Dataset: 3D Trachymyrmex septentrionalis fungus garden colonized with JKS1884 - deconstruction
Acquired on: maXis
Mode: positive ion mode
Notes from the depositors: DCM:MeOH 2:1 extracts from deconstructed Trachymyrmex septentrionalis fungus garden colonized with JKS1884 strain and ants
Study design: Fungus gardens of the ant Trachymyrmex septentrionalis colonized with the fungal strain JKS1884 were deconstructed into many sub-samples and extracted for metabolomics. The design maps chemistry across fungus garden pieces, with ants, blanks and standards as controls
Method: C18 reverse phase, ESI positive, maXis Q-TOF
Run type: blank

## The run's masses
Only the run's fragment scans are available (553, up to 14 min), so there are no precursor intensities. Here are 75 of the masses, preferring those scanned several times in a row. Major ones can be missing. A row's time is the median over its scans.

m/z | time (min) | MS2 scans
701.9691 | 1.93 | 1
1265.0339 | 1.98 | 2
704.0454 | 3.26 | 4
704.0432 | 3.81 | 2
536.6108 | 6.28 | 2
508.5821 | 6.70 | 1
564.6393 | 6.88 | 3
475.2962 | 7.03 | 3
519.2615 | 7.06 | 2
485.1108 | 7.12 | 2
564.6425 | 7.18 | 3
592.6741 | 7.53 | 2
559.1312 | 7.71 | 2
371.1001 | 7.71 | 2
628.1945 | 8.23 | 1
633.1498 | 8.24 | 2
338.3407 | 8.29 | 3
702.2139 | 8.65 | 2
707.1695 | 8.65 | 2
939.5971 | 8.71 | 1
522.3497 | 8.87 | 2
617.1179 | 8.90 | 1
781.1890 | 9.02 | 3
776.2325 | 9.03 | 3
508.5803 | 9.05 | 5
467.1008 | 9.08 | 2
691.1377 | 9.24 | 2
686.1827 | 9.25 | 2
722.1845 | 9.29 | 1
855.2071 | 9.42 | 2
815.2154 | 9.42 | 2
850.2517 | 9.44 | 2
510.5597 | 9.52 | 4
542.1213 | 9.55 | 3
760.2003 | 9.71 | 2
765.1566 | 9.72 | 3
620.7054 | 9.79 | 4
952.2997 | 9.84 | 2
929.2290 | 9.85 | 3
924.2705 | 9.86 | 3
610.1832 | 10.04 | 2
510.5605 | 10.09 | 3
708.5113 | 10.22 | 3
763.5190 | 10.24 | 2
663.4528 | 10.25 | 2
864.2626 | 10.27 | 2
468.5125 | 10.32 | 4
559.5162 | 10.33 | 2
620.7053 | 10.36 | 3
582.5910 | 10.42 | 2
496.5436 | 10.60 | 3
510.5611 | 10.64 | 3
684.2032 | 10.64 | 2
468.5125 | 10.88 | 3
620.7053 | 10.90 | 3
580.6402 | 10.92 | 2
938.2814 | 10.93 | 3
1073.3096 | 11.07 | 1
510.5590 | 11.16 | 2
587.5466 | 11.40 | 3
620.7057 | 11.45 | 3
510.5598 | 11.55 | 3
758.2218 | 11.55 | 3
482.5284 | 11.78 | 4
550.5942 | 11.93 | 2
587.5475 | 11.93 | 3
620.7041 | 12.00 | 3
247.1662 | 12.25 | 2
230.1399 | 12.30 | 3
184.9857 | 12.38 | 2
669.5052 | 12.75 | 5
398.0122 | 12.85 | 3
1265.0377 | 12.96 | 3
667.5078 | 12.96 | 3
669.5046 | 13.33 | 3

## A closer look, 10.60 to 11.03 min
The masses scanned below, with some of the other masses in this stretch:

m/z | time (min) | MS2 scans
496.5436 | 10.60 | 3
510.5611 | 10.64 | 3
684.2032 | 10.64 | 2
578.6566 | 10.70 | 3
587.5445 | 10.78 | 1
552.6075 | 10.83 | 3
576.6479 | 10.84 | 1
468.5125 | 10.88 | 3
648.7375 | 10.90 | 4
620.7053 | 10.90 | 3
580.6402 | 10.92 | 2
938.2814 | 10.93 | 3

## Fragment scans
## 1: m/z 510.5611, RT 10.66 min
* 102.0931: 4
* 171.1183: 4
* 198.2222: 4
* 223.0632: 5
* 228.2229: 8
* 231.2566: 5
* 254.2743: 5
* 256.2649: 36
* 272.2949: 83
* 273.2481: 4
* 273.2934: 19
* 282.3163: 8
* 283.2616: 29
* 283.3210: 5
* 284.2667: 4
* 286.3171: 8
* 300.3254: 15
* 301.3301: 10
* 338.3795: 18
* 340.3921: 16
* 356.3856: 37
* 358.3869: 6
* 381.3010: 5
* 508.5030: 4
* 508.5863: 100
The ion is C34H72NO+.

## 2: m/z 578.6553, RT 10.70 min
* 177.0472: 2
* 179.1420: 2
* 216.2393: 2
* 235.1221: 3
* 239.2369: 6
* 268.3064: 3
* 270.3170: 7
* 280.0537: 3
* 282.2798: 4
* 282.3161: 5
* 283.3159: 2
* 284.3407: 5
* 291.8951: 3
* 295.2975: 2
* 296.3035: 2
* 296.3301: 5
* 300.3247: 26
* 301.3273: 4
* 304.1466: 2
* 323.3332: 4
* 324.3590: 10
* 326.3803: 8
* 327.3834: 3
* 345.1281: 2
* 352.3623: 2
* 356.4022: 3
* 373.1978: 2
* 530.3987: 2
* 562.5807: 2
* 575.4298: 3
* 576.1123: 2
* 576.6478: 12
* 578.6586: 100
Best ion formula, uncertain: C40H84N+. A better scan would help confirm this.

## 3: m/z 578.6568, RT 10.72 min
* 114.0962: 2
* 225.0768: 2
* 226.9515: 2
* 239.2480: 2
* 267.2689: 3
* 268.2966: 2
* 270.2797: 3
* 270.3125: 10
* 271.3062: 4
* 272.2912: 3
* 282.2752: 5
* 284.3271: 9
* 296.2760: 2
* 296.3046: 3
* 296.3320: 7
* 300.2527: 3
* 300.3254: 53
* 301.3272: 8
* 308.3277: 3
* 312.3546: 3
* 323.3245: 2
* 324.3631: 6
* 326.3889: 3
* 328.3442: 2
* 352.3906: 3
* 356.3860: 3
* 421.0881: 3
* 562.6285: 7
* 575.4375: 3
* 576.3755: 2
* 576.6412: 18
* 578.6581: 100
Best ion formula, uncertain: C40H84N+. A better scan would help confirm this.

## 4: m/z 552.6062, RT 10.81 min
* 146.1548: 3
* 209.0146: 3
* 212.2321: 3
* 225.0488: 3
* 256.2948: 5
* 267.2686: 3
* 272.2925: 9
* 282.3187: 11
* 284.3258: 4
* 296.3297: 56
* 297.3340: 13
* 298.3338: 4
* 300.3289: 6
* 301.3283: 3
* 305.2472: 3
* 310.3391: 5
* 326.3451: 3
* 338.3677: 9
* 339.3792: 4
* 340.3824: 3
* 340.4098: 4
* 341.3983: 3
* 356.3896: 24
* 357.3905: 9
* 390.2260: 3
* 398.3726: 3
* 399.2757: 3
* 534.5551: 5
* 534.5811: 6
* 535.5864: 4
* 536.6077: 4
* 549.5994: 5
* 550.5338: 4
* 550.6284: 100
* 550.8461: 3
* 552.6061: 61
Best ion formula, uncertain: C37H78NO+.

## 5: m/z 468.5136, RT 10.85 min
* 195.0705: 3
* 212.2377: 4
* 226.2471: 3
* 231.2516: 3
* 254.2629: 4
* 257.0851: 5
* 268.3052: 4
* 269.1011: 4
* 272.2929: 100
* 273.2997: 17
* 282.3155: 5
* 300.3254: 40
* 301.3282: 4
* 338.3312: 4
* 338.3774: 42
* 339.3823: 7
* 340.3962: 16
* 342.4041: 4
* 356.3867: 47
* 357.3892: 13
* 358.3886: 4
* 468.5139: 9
The ion is C31H66NO+. A better scan would help confirm this.

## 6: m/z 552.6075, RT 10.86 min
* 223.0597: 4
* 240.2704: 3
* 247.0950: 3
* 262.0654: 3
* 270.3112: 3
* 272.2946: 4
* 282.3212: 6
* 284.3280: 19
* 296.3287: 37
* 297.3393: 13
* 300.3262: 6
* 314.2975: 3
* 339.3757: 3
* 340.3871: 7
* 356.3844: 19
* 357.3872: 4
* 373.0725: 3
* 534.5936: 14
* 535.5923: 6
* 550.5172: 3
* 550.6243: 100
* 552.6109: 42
Best ion formula, uncertain: C37H78NO+.

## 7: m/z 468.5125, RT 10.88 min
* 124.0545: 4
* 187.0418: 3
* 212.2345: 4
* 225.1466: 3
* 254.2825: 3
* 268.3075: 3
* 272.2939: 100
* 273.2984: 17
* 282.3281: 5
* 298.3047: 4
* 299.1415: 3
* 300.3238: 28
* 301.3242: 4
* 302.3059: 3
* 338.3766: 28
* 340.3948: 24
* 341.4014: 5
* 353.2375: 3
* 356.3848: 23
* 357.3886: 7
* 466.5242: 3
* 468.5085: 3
The ion is C31H66NO+. Estimated probability 0.92. Class: Organonitrogen compounds. A better scan would help confirm this.
Annotated peaks:
  272.2939: C17H38NO+ loss of C14H28
  340.3948: C23H50N+ loss of C8H16O

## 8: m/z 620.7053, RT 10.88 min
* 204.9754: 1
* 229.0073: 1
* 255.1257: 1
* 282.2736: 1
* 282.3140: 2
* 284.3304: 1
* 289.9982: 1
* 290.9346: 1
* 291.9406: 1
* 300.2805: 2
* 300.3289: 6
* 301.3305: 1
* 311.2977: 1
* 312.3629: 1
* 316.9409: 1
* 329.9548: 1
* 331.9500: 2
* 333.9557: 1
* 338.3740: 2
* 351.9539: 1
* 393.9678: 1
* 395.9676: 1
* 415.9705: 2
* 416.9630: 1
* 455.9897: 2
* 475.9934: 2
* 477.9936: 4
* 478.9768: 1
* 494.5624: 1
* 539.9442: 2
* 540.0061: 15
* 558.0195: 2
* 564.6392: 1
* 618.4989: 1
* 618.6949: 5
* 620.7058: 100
Likely inorganic or metal-containing ion. A better scan would help confirm this. Estimated probability 0.78.

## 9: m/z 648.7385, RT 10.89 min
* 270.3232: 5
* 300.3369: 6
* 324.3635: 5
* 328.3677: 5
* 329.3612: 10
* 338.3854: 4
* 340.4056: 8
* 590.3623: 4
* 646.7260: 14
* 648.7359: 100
Best ion formula, uncertain: C45H94N+.

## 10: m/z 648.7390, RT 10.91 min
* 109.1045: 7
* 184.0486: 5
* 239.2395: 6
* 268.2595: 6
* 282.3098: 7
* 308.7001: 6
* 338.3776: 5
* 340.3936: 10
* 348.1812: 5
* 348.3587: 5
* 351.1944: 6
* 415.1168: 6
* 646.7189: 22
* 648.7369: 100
Best ion formula, uncertain: C45H94N+. A better scan would help confirm this.

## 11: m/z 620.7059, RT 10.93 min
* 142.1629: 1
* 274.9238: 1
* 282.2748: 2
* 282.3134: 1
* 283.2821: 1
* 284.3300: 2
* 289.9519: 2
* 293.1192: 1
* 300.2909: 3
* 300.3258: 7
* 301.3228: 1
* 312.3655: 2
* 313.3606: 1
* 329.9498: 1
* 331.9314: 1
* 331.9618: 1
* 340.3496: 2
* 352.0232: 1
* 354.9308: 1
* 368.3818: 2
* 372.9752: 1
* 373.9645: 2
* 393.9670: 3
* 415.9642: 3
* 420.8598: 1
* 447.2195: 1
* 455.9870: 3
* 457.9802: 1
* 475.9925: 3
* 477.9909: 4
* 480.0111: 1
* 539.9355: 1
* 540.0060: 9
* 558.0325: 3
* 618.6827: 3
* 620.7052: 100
Likely inorganic or metal-containing ion. A better scan would help confirm this. Estimated probability 0.78.

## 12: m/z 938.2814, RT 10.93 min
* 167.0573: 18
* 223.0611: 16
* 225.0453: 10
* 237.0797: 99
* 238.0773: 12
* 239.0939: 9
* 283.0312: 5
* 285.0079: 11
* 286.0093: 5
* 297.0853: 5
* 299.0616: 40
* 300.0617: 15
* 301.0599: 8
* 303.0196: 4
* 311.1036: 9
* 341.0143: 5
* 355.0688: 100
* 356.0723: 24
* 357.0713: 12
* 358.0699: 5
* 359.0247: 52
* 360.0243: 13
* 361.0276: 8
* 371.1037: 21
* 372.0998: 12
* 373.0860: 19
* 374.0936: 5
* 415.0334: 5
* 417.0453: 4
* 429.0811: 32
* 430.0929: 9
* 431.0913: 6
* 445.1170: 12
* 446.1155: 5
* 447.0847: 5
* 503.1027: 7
Likely siloxane background ion. Estimated probability 0.95.

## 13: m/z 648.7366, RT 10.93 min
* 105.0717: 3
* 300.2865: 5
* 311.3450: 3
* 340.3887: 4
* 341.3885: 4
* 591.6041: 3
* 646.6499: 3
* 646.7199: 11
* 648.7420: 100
Best ion formula, uncertain: C45H94N+.

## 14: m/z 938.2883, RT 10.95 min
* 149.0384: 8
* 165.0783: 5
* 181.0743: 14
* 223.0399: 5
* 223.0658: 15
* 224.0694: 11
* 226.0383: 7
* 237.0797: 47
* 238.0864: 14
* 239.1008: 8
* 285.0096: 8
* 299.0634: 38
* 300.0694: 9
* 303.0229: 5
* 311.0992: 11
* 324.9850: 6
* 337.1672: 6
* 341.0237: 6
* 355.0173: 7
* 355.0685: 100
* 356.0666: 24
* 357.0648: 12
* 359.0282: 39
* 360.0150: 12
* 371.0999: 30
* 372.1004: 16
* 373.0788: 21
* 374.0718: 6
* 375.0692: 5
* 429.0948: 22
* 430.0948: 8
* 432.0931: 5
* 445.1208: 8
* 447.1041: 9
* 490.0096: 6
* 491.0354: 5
Likely siloxane background ion. Estimated probability 0.95.

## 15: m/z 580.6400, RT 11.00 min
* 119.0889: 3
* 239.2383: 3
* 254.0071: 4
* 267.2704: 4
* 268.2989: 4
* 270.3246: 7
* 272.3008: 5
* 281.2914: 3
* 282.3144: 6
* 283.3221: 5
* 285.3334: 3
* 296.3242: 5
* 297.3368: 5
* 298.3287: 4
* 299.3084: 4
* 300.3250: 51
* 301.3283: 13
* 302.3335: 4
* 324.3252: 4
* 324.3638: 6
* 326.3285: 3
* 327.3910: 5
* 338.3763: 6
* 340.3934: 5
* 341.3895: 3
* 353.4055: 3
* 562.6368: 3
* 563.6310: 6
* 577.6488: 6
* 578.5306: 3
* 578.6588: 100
Best ion formula, uncertain: C39H82NO+. A better scan would help confirm this.

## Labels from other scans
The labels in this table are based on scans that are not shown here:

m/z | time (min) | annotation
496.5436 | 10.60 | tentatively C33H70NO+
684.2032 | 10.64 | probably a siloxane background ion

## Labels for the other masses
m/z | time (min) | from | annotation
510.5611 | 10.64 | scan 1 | probably C34H72NO+
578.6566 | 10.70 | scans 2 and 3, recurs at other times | tentatively C40H84N+ (perhaps background, or a peak's tail)
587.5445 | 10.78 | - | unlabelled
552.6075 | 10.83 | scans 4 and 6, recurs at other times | tentatively C37H78NO+ (perhaps background, or a peak's tail)
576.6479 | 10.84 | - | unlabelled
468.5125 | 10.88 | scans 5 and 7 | probably C31H66NO+
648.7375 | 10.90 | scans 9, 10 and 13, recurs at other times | tentatively C45H94N+ (perhaps background, or a peak's tail)
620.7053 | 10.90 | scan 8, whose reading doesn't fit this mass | unlabelled
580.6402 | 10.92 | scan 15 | tentatively C39H82NO+
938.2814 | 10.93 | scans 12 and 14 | probably a siloxane background ion